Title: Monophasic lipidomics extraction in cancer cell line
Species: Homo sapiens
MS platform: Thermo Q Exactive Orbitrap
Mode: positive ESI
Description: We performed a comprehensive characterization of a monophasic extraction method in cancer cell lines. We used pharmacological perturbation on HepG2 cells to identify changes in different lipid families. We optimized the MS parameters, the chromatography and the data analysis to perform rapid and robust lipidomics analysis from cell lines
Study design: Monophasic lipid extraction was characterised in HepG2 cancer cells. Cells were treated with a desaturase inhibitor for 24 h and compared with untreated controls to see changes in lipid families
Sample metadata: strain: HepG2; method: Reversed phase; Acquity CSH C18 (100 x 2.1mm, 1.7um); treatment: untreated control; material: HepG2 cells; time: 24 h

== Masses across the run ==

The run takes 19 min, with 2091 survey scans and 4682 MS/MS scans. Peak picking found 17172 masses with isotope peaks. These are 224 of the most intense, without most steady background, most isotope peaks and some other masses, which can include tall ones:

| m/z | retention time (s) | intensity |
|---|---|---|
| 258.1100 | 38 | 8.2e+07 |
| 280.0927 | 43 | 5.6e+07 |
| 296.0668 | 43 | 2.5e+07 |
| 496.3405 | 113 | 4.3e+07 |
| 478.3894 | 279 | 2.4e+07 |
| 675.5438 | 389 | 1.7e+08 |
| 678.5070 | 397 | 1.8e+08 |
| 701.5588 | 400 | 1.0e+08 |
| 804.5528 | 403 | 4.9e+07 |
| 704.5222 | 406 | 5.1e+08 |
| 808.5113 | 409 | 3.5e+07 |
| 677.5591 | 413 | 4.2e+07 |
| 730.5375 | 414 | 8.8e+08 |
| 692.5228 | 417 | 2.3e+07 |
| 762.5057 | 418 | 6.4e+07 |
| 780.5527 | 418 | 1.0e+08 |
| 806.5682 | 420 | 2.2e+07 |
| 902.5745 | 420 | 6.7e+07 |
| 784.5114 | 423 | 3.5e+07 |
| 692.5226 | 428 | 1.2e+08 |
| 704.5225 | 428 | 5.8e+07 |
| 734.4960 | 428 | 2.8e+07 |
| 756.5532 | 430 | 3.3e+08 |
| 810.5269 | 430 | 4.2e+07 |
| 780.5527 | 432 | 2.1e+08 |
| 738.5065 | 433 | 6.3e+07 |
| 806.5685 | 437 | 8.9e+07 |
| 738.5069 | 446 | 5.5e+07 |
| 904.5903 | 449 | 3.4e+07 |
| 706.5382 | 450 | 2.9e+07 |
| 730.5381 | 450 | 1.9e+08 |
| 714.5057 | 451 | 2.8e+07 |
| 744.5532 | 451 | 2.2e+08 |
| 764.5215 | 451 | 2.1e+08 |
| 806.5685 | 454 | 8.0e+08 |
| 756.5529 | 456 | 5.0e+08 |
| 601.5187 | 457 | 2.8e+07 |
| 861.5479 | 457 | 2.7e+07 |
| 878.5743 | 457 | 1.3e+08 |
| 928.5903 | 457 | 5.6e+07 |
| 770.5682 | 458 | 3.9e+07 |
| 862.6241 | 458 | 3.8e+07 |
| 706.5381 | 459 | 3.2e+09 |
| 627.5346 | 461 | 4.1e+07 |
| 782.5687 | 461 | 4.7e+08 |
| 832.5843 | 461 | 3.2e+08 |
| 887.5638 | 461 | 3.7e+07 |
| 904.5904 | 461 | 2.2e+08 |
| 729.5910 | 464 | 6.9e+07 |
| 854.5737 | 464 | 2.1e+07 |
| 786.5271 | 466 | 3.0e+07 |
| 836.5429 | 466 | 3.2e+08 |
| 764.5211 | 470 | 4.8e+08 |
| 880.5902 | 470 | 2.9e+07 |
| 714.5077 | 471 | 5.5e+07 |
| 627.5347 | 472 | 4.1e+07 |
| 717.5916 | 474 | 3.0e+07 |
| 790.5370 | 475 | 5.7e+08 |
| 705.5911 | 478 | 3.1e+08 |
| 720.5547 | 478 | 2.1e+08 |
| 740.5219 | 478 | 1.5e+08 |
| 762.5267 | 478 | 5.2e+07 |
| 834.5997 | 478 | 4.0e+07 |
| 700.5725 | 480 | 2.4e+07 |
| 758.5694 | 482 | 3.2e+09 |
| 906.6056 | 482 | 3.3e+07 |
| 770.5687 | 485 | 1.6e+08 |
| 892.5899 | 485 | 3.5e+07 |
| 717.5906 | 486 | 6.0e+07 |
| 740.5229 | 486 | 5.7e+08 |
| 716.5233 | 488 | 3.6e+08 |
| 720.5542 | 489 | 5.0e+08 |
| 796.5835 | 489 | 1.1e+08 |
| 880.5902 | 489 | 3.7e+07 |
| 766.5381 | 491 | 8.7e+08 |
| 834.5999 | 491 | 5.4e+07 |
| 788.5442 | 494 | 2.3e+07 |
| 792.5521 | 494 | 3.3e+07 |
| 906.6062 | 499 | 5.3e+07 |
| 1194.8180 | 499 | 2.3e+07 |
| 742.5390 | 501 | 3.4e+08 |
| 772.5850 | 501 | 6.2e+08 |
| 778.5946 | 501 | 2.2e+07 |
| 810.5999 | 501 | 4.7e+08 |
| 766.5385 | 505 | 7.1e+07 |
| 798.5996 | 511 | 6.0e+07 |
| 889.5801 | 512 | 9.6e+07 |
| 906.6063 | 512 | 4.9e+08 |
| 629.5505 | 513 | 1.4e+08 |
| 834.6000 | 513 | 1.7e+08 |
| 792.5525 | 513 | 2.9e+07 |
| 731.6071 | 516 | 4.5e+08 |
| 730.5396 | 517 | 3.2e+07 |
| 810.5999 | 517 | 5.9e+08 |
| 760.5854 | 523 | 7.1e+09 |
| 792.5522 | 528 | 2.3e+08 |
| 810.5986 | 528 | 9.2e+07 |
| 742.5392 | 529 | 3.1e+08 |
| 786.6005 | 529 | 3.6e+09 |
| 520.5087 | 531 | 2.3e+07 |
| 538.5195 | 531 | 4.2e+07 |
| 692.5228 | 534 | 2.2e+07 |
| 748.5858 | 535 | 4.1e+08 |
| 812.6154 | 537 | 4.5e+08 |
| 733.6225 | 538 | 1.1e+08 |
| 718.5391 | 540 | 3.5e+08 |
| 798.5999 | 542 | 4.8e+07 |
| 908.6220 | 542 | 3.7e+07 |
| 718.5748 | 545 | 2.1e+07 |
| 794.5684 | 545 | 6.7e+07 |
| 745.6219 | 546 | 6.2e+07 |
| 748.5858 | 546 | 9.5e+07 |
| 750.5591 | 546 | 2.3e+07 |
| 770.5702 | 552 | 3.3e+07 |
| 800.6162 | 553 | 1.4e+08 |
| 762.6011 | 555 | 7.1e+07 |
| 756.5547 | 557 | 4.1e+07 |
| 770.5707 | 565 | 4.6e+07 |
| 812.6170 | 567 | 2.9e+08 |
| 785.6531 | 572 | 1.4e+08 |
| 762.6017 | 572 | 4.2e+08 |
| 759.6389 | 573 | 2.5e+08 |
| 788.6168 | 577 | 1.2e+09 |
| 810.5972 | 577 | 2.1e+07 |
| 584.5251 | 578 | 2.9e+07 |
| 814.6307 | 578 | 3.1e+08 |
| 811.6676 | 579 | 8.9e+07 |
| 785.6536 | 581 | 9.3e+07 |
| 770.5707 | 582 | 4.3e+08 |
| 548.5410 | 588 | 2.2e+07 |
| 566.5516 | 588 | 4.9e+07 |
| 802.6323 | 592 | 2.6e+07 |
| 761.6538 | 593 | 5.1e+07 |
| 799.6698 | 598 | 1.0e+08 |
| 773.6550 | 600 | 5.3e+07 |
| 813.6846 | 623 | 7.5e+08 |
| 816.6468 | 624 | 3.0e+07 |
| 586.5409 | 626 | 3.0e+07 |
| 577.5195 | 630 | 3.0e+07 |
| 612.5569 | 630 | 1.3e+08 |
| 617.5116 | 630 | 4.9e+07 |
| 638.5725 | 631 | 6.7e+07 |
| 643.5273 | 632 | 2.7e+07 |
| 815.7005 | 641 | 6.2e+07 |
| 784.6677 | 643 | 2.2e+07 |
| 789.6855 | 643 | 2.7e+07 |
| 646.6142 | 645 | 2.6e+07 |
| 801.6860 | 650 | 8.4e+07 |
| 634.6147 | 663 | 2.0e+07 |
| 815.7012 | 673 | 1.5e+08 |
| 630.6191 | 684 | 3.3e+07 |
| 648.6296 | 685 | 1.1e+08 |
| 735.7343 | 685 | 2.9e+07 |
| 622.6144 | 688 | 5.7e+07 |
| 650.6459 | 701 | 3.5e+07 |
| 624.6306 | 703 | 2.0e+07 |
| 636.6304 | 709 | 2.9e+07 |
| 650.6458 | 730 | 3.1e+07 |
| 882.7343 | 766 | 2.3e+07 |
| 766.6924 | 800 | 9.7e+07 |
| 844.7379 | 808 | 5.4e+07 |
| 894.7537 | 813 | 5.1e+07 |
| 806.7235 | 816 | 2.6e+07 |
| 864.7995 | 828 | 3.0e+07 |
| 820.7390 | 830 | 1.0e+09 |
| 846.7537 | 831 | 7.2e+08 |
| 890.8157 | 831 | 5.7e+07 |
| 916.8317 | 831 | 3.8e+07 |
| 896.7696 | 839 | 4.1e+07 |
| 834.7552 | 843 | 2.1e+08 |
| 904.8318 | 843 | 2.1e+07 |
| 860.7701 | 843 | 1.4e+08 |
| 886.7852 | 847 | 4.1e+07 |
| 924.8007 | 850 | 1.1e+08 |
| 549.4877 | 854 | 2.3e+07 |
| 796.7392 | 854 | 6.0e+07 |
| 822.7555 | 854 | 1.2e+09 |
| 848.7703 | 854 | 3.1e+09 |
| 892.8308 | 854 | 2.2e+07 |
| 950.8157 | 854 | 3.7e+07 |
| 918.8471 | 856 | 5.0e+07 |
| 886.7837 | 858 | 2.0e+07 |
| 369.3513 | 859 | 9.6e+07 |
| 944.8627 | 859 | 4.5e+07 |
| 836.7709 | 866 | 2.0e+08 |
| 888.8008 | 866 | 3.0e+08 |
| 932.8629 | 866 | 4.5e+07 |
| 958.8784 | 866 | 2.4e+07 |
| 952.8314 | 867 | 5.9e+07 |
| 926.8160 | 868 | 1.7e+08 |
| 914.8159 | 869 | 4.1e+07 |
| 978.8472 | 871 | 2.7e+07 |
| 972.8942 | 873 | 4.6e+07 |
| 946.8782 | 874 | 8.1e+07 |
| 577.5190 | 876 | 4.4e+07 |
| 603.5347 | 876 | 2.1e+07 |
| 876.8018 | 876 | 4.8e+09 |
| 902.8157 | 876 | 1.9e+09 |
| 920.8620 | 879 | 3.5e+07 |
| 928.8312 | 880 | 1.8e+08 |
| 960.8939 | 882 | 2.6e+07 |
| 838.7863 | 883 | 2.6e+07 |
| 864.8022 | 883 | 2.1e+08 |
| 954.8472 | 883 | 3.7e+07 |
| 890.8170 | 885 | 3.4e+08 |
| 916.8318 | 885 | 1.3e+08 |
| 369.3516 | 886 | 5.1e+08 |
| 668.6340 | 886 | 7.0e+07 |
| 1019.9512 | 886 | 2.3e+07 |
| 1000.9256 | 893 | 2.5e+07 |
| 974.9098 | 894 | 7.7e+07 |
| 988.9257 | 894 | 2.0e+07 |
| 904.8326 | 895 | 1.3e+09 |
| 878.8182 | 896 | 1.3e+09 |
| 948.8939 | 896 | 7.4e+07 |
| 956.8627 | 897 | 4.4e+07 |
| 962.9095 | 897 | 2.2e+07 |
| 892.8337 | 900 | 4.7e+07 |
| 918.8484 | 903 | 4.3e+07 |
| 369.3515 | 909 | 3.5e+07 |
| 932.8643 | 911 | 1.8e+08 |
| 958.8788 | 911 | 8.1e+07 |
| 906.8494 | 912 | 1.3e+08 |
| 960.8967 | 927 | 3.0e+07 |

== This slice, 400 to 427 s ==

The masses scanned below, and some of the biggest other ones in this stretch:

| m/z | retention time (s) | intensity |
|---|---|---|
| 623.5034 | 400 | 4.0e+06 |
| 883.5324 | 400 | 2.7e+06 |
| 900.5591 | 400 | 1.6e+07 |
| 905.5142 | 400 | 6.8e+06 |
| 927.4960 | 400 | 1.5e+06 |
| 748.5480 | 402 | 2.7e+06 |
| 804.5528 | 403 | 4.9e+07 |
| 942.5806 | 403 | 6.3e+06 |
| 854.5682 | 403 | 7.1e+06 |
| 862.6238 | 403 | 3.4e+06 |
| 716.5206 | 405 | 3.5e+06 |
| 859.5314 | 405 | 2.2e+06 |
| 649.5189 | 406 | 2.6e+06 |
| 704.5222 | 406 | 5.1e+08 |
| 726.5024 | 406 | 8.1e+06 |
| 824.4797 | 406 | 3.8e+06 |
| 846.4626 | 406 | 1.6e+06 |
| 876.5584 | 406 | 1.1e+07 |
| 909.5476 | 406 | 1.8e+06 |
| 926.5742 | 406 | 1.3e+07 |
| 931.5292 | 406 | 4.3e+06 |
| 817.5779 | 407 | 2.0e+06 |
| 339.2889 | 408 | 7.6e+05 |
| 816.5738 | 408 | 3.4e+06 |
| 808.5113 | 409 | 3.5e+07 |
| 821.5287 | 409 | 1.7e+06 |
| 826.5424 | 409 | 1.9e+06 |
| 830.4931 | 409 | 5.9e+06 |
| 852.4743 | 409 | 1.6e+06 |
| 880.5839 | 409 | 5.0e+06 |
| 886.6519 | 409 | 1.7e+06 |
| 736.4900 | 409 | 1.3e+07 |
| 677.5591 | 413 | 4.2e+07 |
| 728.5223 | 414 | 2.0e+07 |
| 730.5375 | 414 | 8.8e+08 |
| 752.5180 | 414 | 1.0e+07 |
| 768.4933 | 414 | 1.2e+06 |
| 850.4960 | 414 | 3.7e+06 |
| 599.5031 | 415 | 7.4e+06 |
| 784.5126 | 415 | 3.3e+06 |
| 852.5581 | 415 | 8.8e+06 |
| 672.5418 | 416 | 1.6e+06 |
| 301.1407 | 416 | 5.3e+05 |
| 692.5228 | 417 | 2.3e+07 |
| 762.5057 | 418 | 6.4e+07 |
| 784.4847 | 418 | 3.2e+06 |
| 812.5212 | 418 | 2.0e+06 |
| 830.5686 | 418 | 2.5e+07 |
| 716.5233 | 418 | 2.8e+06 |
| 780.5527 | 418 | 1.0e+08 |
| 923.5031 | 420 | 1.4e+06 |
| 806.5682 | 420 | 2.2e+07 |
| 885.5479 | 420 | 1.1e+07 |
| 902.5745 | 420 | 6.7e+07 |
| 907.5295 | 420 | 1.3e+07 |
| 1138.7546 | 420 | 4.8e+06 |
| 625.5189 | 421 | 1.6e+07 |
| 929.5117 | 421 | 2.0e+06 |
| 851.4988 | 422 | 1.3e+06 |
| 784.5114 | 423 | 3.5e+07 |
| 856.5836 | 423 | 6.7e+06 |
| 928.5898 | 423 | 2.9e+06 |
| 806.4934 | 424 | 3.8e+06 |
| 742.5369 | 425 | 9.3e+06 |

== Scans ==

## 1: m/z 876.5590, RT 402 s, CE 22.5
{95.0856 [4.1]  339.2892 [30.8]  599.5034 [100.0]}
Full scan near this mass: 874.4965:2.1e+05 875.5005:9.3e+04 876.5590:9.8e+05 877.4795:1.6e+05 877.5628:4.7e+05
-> Best ion formula, uncertain: C45H83NO13P+. A better scan would help confirm this.
Annotated peaks: m/z 95.0856 C7H11+ | m/z 339.2892 C21H39O3+ | m/z 599.5034 C39H67O4+

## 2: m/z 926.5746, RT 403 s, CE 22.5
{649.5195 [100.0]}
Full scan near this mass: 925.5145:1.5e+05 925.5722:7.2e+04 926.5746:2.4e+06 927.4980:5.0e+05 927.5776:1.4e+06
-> phosphatidylinositol; PI 40:7; C49H81O13P; [M+NH4]+.

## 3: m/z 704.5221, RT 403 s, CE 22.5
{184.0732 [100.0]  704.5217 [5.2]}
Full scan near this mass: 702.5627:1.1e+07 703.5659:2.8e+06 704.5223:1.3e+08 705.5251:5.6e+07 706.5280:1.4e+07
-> C38H75NO8P+; most likely C38H74NO8P as [M+H]+. No structure assigned. Likely class: Glycerophospholipids.
Annotated peaks: m/z 184.0732 C5H15NO4P+ | m/z 704.5217 C38H75NO8P+ precursor

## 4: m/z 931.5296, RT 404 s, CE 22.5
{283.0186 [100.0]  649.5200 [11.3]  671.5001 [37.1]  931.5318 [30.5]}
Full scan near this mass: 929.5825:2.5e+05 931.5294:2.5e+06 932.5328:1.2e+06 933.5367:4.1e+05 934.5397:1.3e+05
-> Appears at about the same time as scan 2, and the two masses fit one molecule, C49H81O13P, as [M+NH4]+ there and [M+Na]+ here. So this ion is probably C49H81NaO13P+.
Annotated peaks: m/z 283.0186 C6H13NaO9P+ | m/z 931.5318 C49H81NaO13P+ precursor

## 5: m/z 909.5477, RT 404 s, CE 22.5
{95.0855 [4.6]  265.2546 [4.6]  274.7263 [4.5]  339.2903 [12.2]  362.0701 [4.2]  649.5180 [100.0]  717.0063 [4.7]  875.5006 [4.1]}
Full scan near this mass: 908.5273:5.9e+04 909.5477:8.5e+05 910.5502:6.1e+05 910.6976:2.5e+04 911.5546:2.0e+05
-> Appears at about the same time as scan 2, and together they fit one molecule, C49H81O13P, as [M+NH4]+ there and [M+H]+ here. The ion is then C49H82O13P+.
Annotated peaks: m/z 95.0855 C7H11+ | m/z 339.2903 C21H39O3+

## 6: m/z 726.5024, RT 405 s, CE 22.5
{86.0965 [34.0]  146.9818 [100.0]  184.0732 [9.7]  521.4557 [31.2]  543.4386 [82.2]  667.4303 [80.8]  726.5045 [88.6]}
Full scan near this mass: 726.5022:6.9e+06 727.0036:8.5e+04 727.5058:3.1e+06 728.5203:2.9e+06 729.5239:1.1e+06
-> Elutes with scan 3, and together they fit one molecule, C38H74NO8P, as [M+H]+ there and [M+Na]+ here. Lipid PC 30:1 (C38H74NO8P, [M+Na]+); chains and positions are not fixed.
Annotated peaks: m/z 86.0965 C5H12N+ | m/z 146.9818 C2H5NaO4P+ | m/z 667.4303 C35H65NaO8P+ (loss of C3H9N) | m/z 726.5045 C38H74NNaO8P+ precursor

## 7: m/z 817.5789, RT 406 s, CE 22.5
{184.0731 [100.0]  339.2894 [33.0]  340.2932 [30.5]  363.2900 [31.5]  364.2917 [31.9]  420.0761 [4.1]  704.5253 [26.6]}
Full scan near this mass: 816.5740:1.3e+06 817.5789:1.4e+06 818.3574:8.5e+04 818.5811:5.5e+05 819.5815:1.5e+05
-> Best ion formula, uncertain: C44H83NO10P+. Likely class: Glycerophospholipids. What was isolated is the M+1 isotope of that ion.

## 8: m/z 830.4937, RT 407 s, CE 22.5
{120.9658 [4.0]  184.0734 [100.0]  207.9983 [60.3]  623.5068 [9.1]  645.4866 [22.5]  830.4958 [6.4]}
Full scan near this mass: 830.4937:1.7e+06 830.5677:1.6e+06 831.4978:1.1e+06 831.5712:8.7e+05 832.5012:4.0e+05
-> The ion is C44H74NNaO10P+. Likely class: Glycerophospholipids.
Annotated peaks: m/z 207.9983 C3H8NNaO6P+ | m/z 830.4958 C44H74NNaO10P+ precursor

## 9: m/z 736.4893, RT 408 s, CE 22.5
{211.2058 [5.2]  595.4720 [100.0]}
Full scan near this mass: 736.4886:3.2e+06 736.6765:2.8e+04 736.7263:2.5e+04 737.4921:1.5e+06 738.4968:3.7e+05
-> [M+H]+ of PE 36:6, C41H70NO8P (rule-based lipid annotation).
Annotated peaks: m/z 211.2058 C14H27O+ | m/z 595.4720 C39H63O4+

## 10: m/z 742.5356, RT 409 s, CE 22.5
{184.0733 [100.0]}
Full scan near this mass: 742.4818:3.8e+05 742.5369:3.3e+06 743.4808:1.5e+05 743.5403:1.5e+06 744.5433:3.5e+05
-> Best ion formula, uncertain: C41H77NO8P+.
Annotated peaks: m/z 184.0733 C5H15NO4P+

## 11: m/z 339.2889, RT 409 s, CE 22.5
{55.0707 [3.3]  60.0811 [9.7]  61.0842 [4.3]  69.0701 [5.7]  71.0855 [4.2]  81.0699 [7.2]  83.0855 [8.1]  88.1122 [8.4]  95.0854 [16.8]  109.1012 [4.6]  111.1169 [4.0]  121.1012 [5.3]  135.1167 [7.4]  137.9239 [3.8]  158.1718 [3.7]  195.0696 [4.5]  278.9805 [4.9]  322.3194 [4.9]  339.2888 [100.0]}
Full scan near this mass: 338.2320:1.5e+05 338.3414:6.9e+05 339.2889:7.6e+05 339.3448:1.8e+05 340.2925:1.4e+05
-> Best ion formula, uncertain: C21H39O3+. May be an in-source fragment.
Annotated peaks: m/z 69.0701 C5H9+ | m/z 71.0855 C5H11+ | m/z 81.0699 C6H9+ | m/z 83.0855 C6H11+ | m/z 95.0854 C7H11+ | m/z 109.1012 C8H13+ | m/z 111.1169 C8H15+ | m/z 121.1012 C9H13+ | m/z 135.1167 C10H15+ | m/z 339.2888 C21H39O3+ precursor

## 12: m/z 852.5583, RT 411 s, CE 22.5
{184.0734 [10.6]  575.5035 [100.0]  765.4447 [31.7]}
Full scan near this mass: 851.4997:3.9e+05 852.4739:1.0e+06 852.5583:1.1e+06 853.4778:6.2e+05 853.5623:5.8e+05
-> C43H83NO13P+; most likely C43H79O13P as [M+NH4]+. No structure assigned. Likely class: Glycerophospholipids. A better scan would help confirm this.
Annotated peaks: m/z 184.0734 C5H15NO4P+ | m/z 575.5035 C37H67O4+

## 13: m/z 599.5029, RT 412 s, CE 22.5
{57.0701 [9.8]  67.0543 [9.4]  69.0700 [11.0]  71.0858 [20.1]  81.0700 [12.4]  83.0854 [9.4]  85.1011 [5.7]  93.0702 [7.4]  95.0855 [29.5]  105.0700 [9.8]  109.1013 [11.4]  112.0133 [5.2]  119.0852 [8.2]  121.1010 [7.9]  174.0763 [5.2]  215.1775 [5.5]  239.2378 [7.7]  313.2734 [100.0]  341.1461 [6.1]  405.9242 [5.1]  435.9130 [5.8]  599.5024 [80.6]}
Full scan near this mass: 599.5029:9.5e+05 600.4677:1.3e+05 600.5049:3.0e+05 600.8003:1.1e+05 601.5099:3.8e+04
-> Best ion formula, uncertain: C39H67O4+.
Annotated peaks: m/z 57.0701 C4H9+ | m/z 67.0543 C5H7+ | m/z 69.0700 C5H9+ | m/z 71.0858 C5H11+ | m/z 81.0700 C6H9+ | m/z 83.0854 C6H11+ | m/z 85.1011 C6H13+ | m/z 93.0702 C7H9+ | m/z 95.0855 C7H11+ | m/z 105.0700 C8H9+ | m/z 109.1013 C8H13+ | m/z 119.0852 C9H11+ | m/z 121.1010 C9H13+ | m/z 239.2378 C16H31O+ | m/z 313.2734 C19H37O3+ | m/z 599.5024 C39H67O4+ precursor

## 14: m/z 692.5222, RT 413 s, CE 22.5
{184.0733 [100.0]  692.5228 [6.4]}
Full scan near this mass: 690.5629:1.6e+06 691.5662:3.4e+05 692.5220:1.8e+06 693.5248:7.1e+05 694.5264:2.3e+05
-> Likely the lipid PC 29:0 (C37H74NO8P, [M+H]+).
Annotated peaks: m/z 184.0733 C5H15NO4P+ | m/z 692.5228 C37H75NO8P+ precursor

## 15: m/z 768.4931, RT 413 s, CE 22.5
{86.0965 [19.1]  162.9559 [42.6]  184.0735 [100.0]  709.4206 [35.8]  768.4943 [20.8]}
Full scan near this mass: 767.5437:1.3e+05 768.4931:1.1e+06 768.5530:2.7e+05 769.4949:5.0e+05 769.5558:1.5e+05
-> Precursor loses C3H9N to 709.4206. Fragments with one fitting formula: 86.0965 C5H12N+. Formula: undetermined. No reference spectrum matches.

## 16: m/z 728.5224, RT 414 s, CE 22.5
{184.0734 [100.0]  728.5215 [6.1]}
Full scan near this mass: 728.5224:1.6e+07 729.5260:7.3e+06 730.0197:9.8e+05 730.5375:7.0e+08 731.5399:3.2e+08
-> Lipid PC 32:3 (C40H74NO8P, [M+H]+); chains and positions are not fixed.
Annotated peaks: m/z 184.0734 C5H15NO4P+ | m/z 728.5215 C40H75NO8P+ precursor

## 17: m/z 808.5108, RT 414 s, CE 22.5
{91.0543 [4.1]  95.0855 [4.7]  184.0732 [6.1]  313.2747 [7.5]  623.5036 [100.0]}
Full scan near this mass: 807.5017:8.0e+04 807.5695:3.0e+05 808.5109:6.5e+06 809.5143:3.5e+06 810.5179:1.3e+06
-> Appears at about the same time as scan 8, and the two masses fit one molecule, C44H74NO10P, as [M+Na]+ there and [M+H]+ here. [M+H]+ of PS 38:6, C44H74NO10P (rule-based lipid annotation).
Annotated peaks: m/z 91.0543 C7H7+ | m/z 95.0855 C7H11+ | m/z 313.2747 C19H37O3+

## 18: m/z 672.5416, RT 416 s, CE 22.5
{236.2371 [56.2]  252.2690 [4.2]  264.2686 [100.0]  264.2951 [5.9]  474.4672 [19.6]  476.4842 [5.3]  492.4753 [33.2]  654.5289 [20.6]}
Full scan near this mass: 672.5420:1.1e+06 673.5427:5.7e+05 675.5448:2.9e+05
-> hexosylceramide; HexCer 32:1;O2; C38H73NO8; [M+H]+. Sum composition; the individual chains are not resolved.
Annotated peaks: m/z 236.2371 C16H30N+ | m/z 252.2690 C17H34N+ | m/z 264.2686 C18H34N+ | m/z 474.4672 C32H60NO+ | m/z 476.4842 C32H62NO+ | m/z 492.4753 C32H62NO2+ | m/z 654.5289 C38H72NO7+ (loss of H2O)

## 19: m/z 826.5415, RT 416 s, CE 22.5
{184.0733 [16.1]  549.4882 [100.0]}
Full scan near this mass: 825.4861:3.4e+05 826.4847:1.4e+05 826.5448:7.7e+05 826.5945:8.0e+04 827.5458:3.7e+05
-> Likely the lipid PI 32:1 (C41H77O13P, [M+NH4]+).
Annotated peaks: m/z 184.0733 C5H15NO4P+ | m/z 549.4882 C35H65O4+

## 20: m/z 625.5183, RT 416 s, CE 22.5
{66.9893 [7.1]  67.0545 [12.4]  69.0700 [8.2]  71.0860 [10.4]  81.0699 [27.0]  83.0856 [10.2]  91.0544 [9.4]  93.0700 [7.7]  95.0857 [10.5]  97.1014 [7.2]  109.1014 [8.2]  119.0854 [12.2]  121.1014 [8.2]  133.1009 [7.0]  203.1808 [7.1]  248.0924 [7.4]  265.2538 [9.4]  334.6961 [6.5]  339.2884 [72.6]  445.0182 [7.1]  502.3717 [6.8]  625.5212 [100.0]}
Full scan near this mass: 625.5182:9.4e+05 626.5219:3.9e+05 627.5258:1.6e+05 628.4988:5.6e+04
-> C41H69O4+; most likely C41H70O5 as [M+H-H2O]+. No structure assigned.
Annotated peaks: m/z 67.0545 C5H7+ | m/z 69.0700 C5H9+ | m/z 71.0860 C5H11+ | m/z 81.0699 C6H9+ | m/z 83.0856 C6H11+ | m/z 91.0544 C7H7+ | m/z 93.0700 C7H9+ | m/z 95.0857 C7H11+ | m/z 97.1014 C7H13+ | m/z 109.1014 C8H13+ | m/z 119.0854 C9H11+ | m/z 121.1014 C9H13+ | m/z 133.1009 C10H13+ | m/z 265.2538 C18H33O+ | m/z 339.2884 C21H39O3+ | m/z 625.5212 C41H69O4+ precursor

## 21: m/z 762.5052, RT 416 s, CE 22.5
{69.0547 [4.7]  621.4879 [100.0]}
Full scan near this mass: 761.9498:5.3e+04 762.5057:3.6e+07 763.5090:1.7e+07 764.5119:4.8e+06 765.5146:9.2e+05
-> PE 38:7, C43H72NO8P, [M+H]+; phosphatidylethanolamine by its class-specific fragments.
Annotated peaks: m/z 621.4879 C41H65O4+

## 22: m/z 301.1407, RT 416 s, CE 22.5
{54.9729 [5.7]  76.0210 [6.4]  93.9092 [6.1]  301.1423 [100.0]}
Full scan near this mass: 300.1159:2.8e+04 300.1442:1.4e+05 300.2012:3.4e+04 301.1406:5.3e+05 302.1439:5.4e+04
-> The ion is C16H22NaO4+. Another ion of the same compound would help confirm this.

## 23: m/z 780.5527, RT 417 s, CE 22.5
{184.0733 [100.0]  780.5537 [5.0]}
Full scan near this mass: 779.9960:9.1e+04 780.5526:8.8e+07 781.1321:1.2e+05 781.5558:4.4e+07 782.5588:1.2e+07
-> Likely the lipid PC 36:5 (C44H78NO8P, [M+H]+).
Annotated peaks: m/z 184.0733 C5H15NO4P+ | m/z 780.5537 C44H79NO8P+ precursor

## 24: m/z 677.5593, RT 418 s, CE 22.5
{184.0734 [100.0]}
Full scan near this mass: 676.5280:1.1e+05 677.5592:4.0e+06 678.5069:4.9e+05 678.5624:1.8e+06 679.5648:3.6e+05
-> Likely the lipid SM 32:0;O2 (C37H77N2O6P, [M+H]+).
Annotated peaks: m/z 184.0734 C5H15NO4P+

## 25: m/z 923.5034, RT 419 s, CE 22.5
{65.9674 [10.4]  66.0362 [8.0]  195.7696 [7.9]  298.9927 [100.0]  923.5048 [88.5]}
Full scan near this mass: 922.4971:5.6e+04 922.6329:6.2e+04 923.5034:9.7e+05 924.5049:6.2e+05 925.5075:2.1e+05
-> Likely the lipid PI 38:5 (C47H81O13P, [M+K]+). Another ion of the same compound would help confirm this.
Annotated peaks: m/z 298.9927 C6H13KO9P+ | m/z 923.5048 C47H81KO13P+ precursor

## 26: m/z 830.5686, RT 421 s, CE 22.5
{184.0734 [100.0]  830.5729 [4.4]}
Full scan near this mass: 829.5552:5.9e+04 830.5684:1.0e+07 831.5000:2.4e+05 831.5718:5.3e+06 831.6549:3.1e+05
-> Best ion formula, uncertain: C48H81NO8P+. Likely class: Glycerophospholipids.
Annotated peaks: m/z 184.0734 C5H15NO4P+ | m/z 830.5729 C48H81NO8P+ precursor

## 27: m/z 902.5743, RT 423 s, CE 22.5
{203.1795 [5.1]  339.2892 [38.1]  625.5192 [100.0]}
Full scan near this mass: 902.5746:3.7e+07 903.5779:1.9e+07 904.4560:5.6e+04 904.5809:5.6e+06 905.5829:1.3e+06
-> Elutes with scan 25, and the two masses fit one molecule, C47H81O13P, as [M+K]+ there and [M+NH4]+ here. Lipid: PI 38:5 (C47H81O13P, [M+NH4]+).
Annotated peaks: m/z 203.1795 C15H23+ | m/z 339.2892 C21H39O3+

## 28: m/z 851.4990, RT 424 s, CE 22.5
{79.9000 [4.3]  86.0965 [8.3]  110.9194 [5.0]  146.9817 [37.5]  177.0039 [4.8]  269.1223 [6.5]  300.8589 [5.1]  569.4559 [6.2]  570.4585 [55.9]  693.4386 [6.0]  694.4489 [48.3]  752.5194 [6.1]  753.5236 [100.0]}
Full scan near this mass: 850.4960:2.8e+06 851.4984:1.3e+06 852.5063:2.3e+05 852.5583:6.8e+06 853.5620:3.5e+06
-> Best ion formula, uncertain: C48H77KO8P+. Another ion of the same compound would help confirm this.
Annotated peaks: m/z 753.5236 C48H74KO4+ (loss of H3PO4)

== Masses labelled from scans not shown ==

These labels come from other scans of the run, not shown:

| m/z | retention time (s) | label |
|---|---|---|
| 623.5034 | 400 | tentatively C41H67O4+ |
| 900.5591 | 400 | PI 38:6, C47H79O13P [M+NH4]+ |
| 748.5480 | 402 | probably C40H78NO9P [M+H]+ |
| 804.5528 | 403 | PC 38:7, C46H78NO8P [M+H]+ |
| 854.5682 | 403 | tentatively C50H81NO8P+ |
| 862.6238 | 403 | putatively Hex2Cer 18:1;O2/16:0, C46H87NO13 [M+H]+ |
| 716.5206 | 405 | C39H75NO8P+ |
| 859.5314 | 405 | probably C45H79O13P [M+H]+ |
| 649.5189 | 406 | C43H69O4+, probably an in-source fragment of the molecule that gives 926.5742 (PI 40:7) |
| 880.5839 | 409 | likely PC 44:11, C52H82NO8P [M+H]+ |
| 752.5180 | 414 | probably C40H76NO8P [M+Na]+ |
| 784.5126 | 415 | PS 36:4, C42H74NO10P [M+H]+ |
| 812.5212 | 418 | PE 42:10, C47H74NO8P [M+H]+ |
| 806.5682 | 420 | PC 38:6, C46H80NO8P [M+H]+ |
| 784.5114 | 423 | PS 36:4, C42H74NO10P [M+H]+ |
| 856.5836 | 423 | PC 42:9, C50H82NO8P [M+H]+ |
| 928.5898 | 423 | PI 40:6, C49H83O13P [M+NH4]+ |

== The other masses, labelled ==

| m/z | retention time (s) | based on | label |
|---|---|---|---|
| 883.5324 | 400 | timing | probably [M+H]+ of the molecule that gives 900.5591 (PI 38:6) |
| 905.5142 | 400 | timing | probably [M+Na]+ of the molecule that gives 900.5591 (PI 38:6) |
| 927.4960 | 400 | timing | probably [M+2Na-H]+ of the molecule that gives 900.5591 (PI 38:6) |
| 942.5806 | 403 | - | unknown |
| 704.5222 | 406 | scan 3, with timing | probably [M+H]+ of the molecule that gives 726.5024 (PC 30:1) |
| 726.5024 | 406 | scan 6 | PC 30:1, C38H74NO8P [M+Na]+ |
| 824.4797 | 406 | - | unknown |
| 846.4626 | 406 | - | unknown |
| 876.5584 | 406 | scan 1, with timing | probably [M+NH4]+ of the molecule that gives 859.5314 (C45H79O13P) |
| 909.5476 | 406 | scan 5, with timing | probably [M+H]+ of the molecule that gives 926.5742 (PI 40:7) |
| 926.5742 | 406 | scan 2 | PI 40:7, C49H81O13P [M+NH4]+ |
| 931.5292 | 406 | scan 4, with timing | probably [M+Na]+ of the molecule that gives 926.5742 (PI 40:7) |
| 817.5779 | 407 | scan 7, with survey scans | probably an isotope peak of 816.5738 |
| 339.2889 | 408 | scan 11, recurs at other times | tentatively C21H39O3+ (perhaps background, or a peak's tail) |
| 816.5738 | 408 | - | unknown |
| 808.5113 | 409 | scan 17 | PS 38:6, C44H74NO10P [M+H]+ |
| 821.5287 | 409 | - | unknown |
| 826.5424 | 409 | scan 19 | likely PI 32:1, C41H77O13P [M+NH4]+ |
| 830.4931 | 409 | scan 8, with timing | probably [M+Na]+ of the molecule that gives 808.5113 (PS 38:6) |
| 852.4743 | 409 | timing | probably [M+2Na-H]+ of the molecule that gives 808.5113 (PS 38:6) |
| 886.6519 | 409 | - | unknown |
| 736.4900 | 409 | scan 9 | PE 36:6, C41H70NO8P [M+H]+ |
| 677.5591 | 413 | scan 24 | likely SM 32:0;O2, C37H77N2O6P [M+H]+ |
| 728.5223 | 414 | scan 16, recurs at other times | PC 32:3, C40H74NO8P [M+H]+ (perhaps background, or a peak's tail) |
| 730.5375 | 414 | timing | probably [M+H]+ of the molecule that gives 752.5180 (C40H76NO8P) |
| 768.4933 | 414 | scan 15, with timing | probably [M+K]+ of the molecule that gives 752.5180 (C40H76NO8P) |
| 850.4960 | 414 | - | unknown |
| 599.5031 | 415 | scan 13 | tentatively C39H67O4+ |
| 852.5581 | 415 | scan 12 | probably C43H79O13P [M+NH4]+ |
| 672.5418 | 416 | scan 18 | HexCer 32:1;O2, C38H73NO8 [M+H]+ |
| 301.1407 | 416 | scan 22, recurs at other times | probably C16H22NaO4+ (perhaps background, or a peak's tail) |
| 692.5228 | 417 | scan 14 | likely PC 29:0, C37H74NO8P [M+H]+ |
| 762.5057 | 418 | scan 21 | PE 38:7, C43H72NO8P [M+H]+ |
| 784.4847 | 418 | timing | probably [M+Na]+ of the molecule that gives 762.5057 (PE 38:7) |
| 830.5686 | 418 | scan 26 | tentatively C48H81NO8P+ |
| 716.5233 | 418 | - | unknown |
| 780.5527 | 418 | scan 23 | likely PC 36:5, C44H78NO8P [M+H]+ |
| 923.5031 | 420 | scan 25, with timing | probably [M+K]+ of the molecule that gives 902.5745 (PI 38:5) |
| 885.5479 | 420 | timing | probably [M+H]+ of the molecule that gives 902.5745 (PI 38:5) |
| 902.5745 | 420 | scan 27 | PI 38:5, C47H81O13P [M+NH4]+ |
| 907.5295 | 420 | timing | probably [M+Na]+ of the molecule that gives 902.5745 (PI 38:5) |
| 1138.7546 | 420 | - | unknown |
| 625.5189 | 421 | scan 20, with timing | C41H69O4+, probably an in-source fragment of the molecule that gives 902.5745 (PI 38:5) |
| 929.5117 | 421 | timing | probably [M+2Na-H]+ of the molecule that gives 902.5745 (PI 38:5) |
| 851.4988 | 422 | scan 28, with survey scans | probably an isotope peak of 850.4962, and not the ion that its scan alone suggests |
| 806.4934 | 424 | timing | probably [M+Na]+ of the molecule that gives 784.5114 (PS 36:4) |
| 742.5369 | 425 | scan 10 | tentatively C41H77NO8P+ |

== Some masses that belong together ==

- At 400 s, 4 masses probably come from one molecule, PI 38:6 (C47H79O13P): 900.5591 [M+NH4]+, 883.5324 [M+H]+, 905.5142 [M+Na]+ and 927.4960 [M+2Na-H]+.
- At 405 s, 2 masses probably come from one molecule, C45H79O13P: 859.5314 [M+H]+ and 876.5584 [M+NH4]+.
- At 406 s, 4 masses probably come from one molecule, PI 40:7 (C49H81O13P): 926.5742 [M+NH4]+, 909.5476 [M+H]+, 931.5292 [M+Na]+ and 649.5189 fragment.
- At 406 s, 2 masses probably come from one molecule, PC 30:1 (C38H74NO8P): 726.5024 [M+Na]+ and 704.5222 [M+H]+.
- At 409 s, 3 masses probably come from one molecule, PS 38:6 (C44H74NO10P): 808.5113 [M+H]+, 830.4931 [M+Na]+ and 852.4743 [M+2Na-H]+.
- At 414 s, 3 masses probably come from one molecule, C40H76NO8P: 752.5180 [M+Na]+, 730.5375 [M+H]+ and 768.4933 [M+K]+.
- At 418 s, 2 masses probably come from one molecule, PE 38:7 (C43H72NO8P): 762.5057 [M+H]+ and 784.4847 [M+Na]+.
- At 420 s, 6 masses probably come from one molecule, PI 38:5 (C47H81O13P): 902.5745 [M+NH4]+, 885.5479 [M+H]+, 907.5295 [M+Na]+, 923.5031 [M+K]+, 929.5117 [M+2Na-H]+ and 625.5189 fragment.
- At 423 s, 2 masses probably come from one molecule, PS 36:4 (C42H74NO10P): 784.5114 [M+H]+ and 806.4934 [M+Na]+.